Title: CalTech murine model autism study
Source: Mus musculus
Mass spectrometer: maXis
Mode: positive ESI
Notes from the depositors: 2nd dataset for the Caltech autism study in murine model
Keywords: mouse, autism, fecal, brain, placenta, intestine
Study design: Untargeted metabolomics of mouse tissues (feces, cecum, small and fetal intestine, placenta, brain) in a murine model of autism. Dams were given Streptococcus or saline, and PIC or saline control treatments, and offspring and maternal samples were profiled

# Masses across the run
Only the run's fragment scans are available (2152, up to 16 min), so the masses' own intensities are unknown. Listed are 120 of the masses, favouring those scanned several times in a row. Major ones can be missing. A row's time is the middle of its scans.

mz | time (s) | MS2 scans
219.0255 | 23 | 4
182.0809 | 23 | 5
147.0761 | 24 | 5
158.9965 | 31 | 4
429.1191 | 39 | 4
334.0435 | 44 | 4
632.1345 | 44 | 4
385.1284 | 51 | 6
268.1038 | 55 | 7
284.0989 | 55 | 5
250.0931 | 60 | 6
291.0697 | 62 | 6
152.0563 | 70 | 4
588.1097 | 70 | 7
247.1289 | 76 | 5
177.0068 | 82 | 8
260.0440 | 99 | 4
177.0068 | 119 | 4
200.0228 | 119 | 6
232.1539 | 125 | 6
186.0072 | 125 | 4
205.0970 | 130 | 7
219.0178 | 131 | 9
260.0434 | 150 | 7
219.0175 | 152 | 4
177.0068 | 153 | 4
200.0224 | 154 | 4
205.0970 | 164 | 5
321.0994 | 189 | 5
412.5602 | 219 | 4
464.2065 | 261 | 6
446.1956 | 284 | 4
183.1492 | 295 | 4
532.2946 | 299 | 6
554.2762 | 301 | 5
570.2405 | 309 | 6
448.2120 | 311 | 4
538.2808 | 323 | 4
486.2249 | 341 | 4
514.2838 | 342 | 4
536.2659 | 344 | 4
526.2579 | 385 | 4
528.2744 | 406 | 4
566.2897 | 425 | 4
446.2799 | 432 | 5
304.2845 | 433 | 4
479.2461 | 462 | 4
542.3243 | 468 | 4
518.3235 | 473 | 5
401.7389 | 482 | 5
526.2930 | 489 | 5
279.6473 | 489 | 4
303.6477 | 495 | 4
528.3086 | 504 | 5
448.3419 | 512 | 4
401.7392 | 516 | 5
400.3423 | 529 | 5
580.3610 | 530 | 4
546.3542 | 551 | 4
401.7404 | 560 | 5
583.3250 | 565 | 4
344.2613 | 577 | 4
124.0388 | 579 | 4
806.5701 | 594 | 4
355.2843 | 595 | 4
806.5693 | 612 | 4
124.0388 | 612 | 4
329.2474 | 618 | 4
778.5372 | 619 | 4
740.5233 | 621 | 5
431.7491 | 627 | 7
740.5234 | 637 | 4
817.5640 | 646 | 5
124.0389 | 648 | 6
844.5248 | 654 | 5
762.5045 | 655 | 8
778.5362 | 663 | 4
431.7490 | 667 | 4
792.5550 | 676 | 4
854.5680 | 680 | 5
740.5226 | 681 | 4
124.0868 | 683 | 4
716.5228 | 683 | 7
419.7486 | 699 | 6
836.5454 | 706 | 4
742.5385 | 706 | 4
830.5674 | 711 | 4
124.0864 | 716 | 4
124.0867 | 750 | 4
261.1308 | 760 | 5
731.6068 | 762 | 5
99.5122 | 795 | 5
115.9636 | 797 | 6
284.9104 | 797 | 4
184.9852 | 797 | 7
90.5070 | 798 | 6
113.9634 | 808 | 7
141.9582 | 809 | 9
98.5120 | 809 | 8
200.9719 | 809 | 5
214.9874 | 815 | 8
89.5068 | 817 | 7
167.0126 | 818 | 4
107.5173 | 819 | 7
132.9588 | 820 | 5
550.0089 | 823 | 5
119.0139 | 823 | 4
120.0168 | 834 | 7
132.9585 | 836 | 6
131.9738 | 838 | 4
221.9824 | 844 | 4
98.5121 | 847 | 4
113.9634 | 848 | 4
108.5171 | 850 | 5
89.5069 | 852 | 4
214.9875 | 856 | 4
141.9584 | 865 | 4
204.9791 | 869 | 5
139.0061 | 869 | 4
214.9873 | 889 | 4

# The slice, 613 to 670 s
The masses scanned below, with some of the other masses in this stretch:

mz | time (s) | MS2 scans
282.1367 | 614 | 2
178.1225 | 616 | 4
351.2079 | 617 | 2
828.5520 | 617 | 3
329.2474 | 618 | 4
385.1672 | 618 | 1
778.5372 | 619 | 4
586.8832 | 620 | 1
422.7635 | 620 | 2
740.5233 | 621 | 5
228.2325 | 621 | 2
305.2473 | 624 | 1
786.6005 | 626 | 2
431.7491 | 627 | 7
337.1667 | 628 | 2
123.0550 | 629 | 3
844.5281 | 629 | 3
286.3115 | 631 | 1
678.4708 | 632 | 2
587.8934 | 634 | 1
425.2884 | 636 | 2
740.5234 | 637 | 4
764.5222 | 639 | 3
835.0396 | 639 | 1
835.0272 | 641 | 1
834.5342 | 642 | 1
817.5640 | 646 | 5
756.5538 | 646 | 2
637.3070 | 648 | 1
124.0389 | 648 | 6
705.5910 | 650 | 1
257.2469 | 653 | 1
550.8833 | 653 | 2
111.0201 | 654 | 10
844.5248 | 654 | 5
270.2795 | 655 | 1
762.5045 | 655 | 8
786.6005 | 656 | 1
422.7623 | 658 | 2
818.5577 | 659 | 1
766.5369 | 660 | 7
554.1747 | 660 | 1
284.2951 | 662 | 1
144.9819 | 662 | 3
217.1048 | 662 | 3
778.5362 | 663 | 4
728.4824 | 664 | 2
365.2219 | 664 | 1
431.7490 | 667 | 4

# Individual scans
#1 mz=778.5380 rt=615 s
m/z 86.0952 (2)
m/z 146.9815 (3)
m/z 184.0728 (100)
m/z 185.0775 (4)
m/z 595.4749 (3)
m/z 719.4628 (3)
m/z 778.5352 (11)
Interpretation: Lipid PC 36:6 (C44H76NO8P, [M+H]+); chains and positions are not fixed.
Peak assignments:
  184.0728 = C5H15NO4P+
  778.5352 = C44H77NO8P+ precursor

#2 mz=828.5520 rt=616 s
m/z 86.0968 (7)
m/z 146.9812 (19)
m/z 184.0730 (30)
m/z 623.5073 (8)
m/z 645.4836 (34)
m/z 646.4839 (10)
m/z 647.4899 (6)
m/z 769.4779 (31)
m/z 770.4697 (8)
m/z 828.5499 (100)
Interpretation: The ion is C46H80NNaO8P+. Class: Glycerophospholipids.
Peak assignments:
  86.0968 = C5H12N+
  146.9812 = C2H5NaO4P+
  769.4779 = C43H71NaO8P+ (loss of C3H9N)
  770.4697 = C42H70NNaO8P+ (loss of C4H10)
  828.5499 = C46H80NNaO8P+ precursor

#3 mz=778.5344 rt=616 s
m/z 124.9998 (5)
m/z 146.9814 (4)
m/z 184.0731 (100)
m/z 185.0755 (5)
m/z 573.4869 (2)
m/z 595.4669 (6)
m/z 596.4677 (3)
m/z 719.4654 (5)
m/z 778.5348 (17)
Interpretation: Lipid PC 36:6 (C44H76NO8P, [M+H]+); chains and positions are not fixed.
Peak assignments:
  124.9998 = C2H6O4P+
  184.0731 = C5H15NO4P+
  595.4669 = C32H68O7P+
  719.4654 = C41H68O8P+ (loss of C3H9N)
  778.5348 = C44H77NO8P+ precursor

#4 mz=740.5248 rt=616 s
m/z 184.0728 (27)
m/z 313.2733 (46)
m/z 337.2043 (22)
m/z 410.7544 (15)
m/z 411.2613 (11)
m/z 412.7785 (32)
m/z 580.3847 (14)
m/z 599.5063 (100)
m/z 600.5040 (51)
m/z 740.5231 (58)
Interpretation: The ion is C41H75NO8P+. Class: Glycerophospholipids.
Peak assignments:
  184.0728 = C5H15NO4P+
  313.2733 = C19H37O3+
  337.2043 = C22H27NO2+•
  599.5063 = C39H67O4+
  740.5231 = C41H75NO8P+ precursor

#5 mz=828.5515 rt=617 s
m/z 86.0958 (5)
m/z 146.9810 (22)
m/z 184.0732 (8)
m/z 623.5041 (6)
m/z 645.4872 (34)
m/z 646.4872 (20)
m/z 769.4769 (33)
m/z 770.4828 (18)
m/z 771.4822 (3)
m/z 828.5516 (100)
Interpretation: The ion is C46H80NNaO8P+. Class: Glycerophospholipids.
Peak assignments:
  86.0958 = C5H12N+
  146.9810 = C2H5NaO4P+
  769.4769 = C43H71NaO8P+ (loss of C3H9N)
  770.4828 = C43H72NaO8P+•
  828.5516 = C46H80NNaO8P+ precursor

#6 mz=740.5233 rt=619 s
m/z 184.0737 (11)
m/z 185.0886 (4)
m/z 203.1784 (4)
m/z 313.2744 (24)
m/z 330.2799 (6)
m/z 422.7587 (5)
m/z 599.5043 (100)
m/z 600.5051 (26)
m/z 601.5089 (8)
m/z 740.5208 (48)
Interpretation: The ion is C41H75NO8P+. Class: Glycerophospholipids.
Peak assignments:
  184.0737 = C5H15NO4P+
  203.1784 = C15H23+
  313.2744 = C19H37O3+
  330.2799 = C22H36NO+
  599.5043 = C39H67O4+
  740.5208 = C41H75NO8P+ precursor

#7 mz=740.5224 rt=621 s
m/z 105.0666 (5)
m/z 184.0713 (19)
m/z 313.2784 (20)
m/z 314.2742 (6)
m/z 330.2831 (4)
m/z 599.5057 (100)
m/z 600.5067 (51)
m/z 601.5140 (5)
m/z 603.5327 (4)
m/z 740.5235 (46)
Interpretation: The ion is C41H75NO8P+. Class: Glycerophospholipids.
Peak assignments:
  599.5057 = C39H67O4+
  600.5067 = C35H71NO4P+
  603.5327 = C39H71O4+
  740.5235 = C41H75NO8P+ precursor

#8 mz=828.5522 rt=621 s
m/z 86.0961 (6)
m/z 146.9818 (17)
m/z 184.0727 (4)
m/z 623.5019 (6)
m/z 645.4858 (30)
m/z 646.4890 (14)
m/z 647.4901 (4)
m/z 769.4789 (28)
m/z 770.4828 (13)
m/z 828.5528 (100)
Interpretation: The ion is C46H80NNaO8P+. Class: Glycerophospholipids.
Peak assignments:
  86.0961 = C5H12N+
  146.9818 = C2H5NaO4P+
  769.4789 = C43H71NaO8P+ (loss of C3H9N)
  828.5528 = C46H80NNaO8P+ precursor

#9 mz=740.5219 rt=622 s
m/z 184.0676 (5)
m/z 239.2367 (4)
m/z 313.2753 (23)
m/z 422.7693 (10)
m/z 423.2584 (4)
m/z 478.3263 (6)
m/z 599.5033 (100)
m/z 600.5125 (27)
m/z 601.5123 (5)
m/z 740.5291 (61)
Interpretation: Precursor ion composition C41H75NO8P+; no structure assigned.
Peak assignments:
  239.2367 = C16H31O+
  478.3263 = C24H49NO6P+
  599.5033 = C39H67O4+
  600.5125 = C35H71NO4P+
  740.5291 = C41H75NO8P+ precursor

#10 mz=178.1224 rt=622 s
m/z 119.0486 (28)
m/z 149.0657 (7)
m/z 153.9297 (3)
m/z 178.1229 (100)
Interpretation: The ion is C11H16NO+.
Peak assignments:
  119.0486 = C8H7O+ (loss of C3H9N)
  178.1229 = C11H16NO+ precursor

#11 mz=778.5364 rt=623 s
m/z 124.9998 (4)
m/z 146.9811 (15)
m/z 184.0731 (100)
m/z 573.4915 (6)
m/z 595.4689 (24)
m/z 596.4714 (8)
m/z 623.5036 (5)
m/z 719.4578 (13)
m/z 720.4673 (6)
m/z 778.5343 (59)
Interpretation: Lipid PC 36:6 (C44H76NO8P, [M+H]+); chains and positions are not fixed.
Peak assignments:
  124.9998 = C2H6O4P+
  184.0731 = C5H15NO4P+
  778.5343 = C44H77NO8P+ precursor

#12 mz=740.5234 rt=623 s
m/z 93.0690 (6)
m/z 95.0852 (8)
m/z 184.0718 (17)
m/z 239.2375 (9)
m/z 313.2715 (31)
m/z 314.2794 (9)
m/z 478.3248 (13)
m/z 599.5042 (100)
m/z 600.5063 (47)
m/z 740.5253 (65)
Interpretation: The ion is C41H75NO8P+. Class: Glycerophospholipids.
Peak assignments:
  93.0690 = C7H9+
  95.0852 = C7H11+
  239.2375 = C16H31O+
  313.2715 = C19H37O3+
  599.5042 = C39H67O4+
  740.5253 = C41H75NO8P+ precursor

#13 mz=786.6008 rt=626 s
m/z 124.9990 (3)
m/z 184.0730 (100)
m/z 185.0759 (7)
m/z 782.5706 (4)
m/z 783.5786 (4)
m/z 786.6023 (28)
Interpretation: PC 36:2, C44H84NO8P, [M+H]+; phosphatidylcholine by its class-specific fragments.
Peak assignments:
  184.0730 = C5H15NO4P+
  786.6023 = C44H85NO8P+ precursor

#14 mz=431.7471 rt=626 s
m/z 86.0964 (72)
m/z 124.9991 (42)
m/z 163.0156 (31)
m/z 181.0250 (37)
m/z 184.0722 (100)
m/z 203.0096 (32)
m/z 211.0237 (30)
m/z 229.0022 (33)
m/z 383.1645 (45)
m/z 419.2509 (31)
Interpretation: No formula scored well. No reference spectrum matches.

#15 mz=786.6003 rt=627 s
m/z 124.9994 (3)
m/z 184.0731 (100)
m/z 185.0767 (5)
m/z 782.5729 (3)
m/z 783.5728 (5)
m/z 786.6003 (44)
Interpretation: Fragments are those of a phosphatidylcholine. Mass fits PC 36:2, C44H84NO8P, as [M+H]+.
Peak assignments:
  184.0731 = C5H15NO4P+
  786.6003 = C44H85NO8P+ precursor

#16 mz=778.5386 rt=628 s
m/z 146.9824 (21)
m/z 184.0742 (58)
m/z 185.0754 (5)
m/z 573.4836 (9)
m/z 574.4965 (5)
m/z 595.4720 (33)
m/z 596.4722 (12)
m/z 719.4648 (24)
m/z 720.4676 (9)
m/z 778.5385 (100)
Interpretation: Lipid PC 36:6 (C44H76NO8P, [M+H]+); chains and positions are not fixed.
Peak assignments:
  573.4836 = C37H65O4+
  719.4648 = C41H68O8P+ (loss of C3H9N)
  778.5385 = C44H77NO8P+ precursor

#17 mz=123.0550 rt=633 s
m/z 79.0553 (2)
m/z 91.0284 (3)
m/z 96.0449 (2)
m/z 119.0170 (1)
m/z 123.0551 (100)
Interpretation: C6H7N2O+; most likely C6H6N2O as [M+H]+. No structure assigned.
Candidates for C6H6N2O [M+H]+, with the chance of each:
  Picolinamide, NC(=O)c1ccccn1 36%
  2-(methoxymethylidene)butanedinitrile, COC=C(C#N)CC#N 7%
  1,1-diisocyano-2-methoxyprop-1-ene, [C-]#[N+]C([N+]#[C-])=C(C)OC 5%
  other 52%
Peak assignments:
  91.0284 = C5H3N2+ (loss of CH4O)
  96.0449 = C5H6NO+ (loss of HCN)
  123.0551 = C6H7N2O+ precursor

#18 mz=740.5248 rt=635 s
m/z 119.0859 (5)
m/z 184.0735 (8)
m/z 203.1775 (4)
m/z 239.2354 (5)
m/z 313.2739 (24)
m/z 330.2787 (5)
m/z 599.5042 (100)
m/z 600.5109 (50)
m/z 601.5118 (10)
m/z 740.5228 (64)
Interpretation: The ion is C41H75NO8P+. Class: Glycerophospholipids.
Peak assignments:
  119.0859 = C9H11+
  184.0735 = C5H15NO4P+
  239.2354 = C16H31O+
  313.2739 = C19H37O3+
  330.2787 = C22H36NO+
  599.5042 = C39H67O4+
  600.5109 = C35H71NO4P+
  740.5228 = C41H75NO8P+ precursor

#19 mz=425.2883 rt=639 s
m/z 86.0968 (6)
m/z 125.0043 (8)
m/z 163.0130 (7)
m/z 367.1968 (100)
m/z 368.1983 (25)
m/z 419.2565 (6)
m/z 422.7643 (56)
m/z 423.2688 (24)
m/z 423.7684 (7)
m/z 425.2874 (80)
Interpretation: Best ion formula, uncertain: C22H42NaO6+. This ion alone may not settle the call. Some main peaks are unassigned, so the spectrum may be mixed.

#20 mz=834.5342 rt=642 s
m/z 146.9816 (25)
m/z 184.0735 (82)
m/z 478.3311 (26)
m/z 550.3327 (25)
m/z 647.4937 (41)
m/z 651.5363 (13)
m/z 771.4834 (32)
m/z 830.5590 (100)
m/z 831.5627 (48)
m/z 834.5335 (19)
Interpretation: Best ion formula, uncertain: C46H77NO10P+.

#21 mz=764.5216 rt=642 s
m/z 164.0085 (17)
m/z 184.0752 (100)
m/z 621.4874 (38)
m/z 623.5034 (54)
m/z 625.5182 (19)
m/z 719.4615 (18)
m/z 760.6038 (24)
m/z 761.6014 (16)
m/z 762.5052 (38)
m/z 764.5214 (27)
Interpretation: Best ion formula, uncertain: C43H75NO8P+.
Peak assignments:
  184.0752 = C12H10NO+
  623.5034 = C41H67O4+
  625.5182 = C41H69O4+
  719.4615 = C41H68O8P+ (loss of C2H7N)
  764.5214 = C43H75NO8P+ precursor

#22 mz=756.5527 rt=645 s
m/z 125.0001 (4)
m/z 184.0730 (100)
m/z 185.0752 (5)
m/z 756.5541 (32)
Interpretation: C42H79NO8P+; most likely C42H78NO8P as [M+H]+. No structure assigned. Class: Glycerophospholipids.
Peak assignments:
  184.0730 = C5H15NO4P+
  756.5541 = C42H79NO8P+ precursor

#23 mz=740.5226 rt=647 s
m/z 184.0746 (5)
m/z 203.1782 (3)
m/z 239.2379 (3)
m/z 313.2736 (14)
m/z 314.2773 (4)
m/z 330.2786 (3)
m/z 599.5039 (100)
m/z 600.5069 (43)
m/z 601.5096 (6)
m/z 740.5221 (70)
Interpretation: [M+H]+ of PE 36:4, C41H74NO8P (rule-based lipid annotation).
Peak assignments:
  313.2736 = C19H37O3+
  599.5039 = C39H67O4+
  740.5221 = C41H75NO8P+ precursor

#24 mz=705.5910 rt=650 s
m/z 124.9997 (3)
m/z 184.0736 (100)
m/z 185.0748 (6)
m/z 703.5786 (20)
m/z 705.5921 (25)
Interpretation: Lipid: SM 34:0;O2 (C39H81N2O6P, [M+H]+).
Peak assignments:
  184.0736 = C5H15NO4P+
  705.5921 = C39H82N2O6P+ precursor

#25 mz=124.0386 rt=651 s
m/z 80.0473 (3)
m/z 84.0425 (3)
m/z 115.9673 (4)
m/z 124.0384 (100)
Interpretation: Best ion formula, uncertain: C6H6NO2+. This scan alone may not settle the call.

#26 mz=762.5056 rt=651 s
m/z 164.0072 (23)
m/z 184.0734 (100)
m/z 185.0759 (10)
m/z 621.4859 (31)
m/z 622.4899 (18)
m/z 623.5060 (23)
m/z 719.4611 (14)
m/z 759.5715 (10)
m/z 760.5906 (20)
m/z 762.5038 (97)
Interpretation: Best ion formula, uncertain: C41H74NNaO8P+. Class: Glycerophospholipids.
Peak assignments:
  164.0072 = C2H8NNaO4P+
  622.4899 = C35H70NNaO4P+
  719.4611 = C39H69NaO8P+ (loss of C2H5N)
  762.5038 = C41H74NNaO8P+ precursor

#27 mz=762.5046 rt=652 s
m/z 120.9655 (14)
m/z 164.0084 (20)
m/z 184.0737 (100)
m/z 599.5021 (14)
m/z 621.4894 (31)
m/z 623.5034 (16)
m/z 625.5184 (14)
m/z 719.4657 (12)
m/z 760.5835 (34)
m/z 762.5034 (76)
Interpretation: Best ion formula, uncertain: C41H74NNaO8P+. Class: Glycerophospholipids.
Peak assignments:
  164.0084 = C2H8NNaO4P+
  719.4657 = C39H69NaO8P+ (loss of C2H5N)
  762.5034 = C41H74NNaO8P+ precursor

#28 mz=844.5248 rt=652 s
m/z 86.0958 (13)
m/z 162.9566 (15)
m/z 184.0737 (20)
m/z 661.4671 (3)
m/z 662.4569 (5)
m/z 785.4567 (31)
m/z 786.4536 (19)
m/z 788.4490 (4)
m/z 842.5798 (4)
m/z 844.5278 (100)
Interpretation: No formula scored well. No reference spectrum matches.

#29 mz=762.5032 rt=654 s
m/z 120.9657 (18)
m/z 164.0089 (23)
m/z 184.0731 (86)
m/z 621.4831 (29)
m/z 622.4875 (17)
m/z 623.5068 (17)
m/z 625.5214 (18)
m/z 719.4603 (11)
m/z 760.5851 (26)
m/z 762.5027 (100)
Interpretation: Best ion formula, uncertain: C41H74NNaO8P+. Class: Glycerophospholipids.
Peak assignments:
  164.0089 = C2H8NNaO4P+
  621.4831 = C39H66NaO4+
  719.4603 = C39H69NaO8P+ (loss of C2H5N)
  762.5027 = C41H74NNaO8P+ precursor

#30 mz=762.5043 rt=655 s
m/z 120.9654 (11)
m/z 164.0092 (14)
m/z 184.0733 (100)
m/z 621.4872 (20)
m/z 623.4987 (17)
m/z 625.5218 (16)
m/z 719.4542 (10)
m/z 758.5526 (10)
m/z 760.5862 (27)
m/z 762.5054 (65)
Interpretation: Best ion formula, uncertain: C41H74NNaO8P+. This scan alone may not settle the call.

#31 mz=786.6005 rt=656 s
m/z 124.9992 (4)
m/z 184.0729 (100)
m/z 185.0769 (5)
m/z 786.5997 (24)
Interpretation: The ion is C44H85NO8P+. Class: Glycerophospholipids.
Peak assignments:
  184.0729 = C5H15NO4P+
  786.5997 = C44H85NO8P+ precursor

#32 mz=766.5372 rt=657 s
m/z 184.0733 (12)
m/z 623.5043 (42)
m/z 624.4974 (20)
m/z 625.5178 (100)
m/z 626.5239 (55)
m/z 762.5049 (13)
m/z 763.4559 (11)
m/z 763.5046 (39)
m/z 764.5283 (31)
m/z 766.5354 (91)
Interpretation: Best ion formula, uncertain: C43H77NO8P+. Class: Glycerophospholipids. This scan alone may not settle the call.
Peak assignments:
  184.0733 = C5H15NO4P+
  623.5043 = C41H67O4+
  625.5178 = C41H69O4+
  626.5239 = C37H73NO4P+

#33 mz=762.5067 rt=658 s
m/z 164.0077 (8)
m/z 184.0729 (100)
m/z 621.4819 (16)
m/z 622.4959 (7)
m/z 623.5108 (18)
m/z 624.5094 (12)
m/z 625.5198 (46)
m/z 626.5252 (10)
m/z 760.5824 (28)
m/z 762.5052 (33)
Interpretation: Best ion formula, uncertain: C41H74NNaO8P+. This scan alone may not settle the call.
Peak assignments:
  164.0077 = C2H8NNaO4P+
  621.4819 = C39H66NaO4+
  762.5052 = C41H74NNaO8P+ precursor

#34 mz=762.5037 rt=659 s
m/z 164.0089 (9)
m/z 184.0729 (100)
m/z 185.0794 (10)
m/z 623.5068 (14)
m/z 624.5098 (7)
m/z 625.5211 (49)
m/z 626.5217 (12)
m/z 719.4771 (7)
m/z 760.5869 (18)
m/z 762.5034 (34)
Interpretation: Best ion formula, uncertain: C43H73NO8P+. Class: Glycerophospholipids. This scan alone may not settle the call.
Peak assignments:
  184.0729 = C5H15NO4P+
  185.0794 = C9H13O4+
  625.5211 = C41H69O4+
  762.5034 = C43H73NO8P+ precursor

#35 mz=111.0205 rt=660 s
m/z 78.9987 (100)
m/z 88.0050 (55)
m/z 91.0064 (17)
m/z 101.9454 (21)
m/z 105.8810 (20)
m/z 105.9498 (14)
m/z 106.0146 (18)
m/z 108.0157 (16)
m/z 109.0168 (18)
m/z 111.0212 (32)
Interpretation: Best ion formula, uncertain: C2H8O3P+. Some main peaks are unassigned, so the spectrum may be mixed.

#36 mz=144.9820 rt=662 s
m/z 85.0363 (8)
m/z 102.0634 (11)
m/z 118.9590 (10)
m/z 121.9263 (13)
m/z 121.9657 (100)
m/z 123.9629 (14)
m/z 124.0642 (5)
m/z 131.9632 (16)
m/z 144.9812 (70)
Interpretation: Reads as inorganic or metal-containing ion.

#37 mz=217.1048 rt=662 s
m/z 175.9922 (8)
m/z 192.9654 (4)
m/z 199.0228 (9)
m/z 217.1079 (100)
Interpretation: Reads as inorganic or metal-containing ion. This scan alone may not settle the call.

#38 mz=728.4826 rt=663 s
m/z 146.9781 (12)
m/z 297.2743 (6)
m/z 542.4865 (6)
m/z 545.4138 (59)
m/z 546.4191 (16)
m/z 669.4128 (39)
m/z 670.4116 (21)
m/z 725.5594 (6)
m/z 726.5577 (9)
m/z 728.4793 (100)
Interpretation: Likely the lipid PC 29:1;O (C37H72NO9P, [M+Na]+).
Peak assignments:
  669.4128 = C34H63NaO9P+ (loss of C3H9N)
  728.4793 = C37H72NNaO9P+ precursor

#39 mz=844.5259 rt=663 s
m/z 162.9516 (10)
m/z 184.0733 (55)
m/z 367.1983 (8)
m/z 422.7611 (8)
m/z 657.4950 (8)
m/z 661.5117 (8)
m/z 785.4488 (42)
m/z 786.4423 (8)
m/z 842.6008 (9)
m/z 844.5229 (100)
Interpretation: Neutral losses: C3H9N to 785.4488. No formula scored well. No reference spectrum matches.

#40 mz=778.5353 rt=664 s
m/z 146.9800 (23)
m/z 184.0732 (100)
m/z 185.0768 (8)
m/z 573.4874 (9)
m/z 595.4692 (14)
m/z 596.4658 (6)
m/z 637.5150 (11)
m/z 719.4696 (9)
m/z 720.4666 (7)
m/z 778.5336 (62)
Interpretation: Best ion formula, uncertain: C44H77NO8P+. Class: Glycerophospholipids.
Peak assignments:
  184.0732 = C5H15NO4P+
  573.4874 = C37H65O4+
  778.5336 = C44H77NO8P+ precursor

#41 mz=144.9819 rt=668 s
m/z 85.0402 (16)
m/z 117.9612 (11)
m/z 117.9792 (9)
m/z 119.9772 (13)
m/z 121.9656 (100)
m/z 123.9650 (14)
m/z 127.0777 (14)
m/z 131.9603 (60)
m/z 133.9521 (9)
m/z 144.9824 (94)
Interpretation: Best ion formula, uncertain: C2H7ClO3P+. This scan alone may not settle the call. Some main peaks are unassigned, so the spectrum may be mixed.

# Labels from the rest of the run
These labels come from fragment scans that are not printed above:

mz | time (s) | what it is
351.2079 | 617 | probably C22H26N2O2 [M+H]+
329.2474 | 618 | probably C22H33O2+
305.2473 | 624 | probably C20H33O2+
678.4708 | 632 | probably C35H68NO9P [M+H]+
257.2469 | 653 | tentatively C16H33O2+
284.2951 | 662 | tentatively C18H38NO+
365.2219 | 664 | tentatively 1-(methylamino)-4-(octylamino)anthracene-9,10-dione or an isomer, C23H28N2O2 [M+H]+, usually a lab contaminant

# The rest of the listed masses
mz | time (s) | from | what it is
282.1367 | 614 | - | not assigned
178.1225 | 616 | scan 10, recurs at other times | C11H16NO+ (perhaps background, or a peak's tail)
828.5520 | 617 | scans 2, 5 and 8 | C46H80NNaO8P+
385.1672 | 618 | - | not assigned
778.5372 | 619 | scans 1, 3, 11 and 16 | PC 36:6, C44H76NO8P [M+H]+
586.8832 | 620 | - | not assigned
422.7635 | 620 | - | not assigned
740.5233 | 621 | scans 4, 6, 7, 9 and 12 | C41H75NO8P+
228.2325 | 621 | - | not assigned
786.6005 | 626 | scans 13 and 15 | PC 36:2, C44H84NO8P [M+H]+
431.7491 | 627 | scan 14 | not assigned
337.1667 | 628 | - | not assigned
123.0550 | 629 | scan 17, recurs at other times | probably C6H6N2O [M+H]+ (perhaps background, or a peak's tail)
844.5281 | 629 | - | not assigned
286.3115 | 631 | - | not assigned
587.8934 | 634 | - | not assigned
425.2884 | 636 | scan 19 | tentatively C22H42NaO6+ (the spectrum may be mixed)
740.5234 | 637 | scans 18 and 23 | PE 36:4, C41H74NO8P [M+H]+
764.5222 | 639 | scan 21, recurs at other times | tentatively C43H75NO8P+ (perhaps background, or a peak's tail)
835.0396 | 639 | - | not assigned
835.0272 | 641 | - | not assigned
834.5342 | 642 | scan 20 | tentatively C46H77NO10P+
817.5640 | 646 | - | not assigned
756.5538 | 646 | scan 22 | probably C42H78NO8P [M+H]+
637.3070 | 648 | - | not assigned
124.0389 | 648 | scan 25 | tentatively C6H6NO2+
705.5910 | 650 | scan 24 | SM 34:0;O2, C39H81N2O6P [M+H]+
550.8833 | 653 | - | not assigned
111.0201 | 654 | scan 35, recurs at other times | tentatively C2H8O3P+ (the spectrum may be mixed) (perhaps background, or a peak's tail)
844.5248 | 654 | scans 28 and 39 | not assigned
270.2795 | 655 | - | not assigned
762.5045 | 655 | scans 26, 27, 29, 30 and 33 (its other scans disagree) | tentatively C41H74NNaO8P+
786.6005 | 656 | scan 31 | C44H85NO8P+
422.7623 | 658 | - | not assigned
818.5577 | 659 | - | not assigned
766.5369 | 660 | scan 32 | tentatively C43H77NO8P+
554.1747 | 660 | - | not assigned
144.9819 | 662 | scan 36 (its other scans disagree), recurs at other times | probably an inorganic or metal-containing ion (perhaps background, or a peak's tail)
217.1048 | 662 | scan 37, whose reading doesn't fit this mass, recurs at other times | not assigned (perhaps background, or a peak's tail)
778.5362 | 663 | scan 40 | tentatively C44H77NO8P+
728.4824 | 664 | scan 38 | likely PC 29:1;O, C37H72NO9P [M+Na]+
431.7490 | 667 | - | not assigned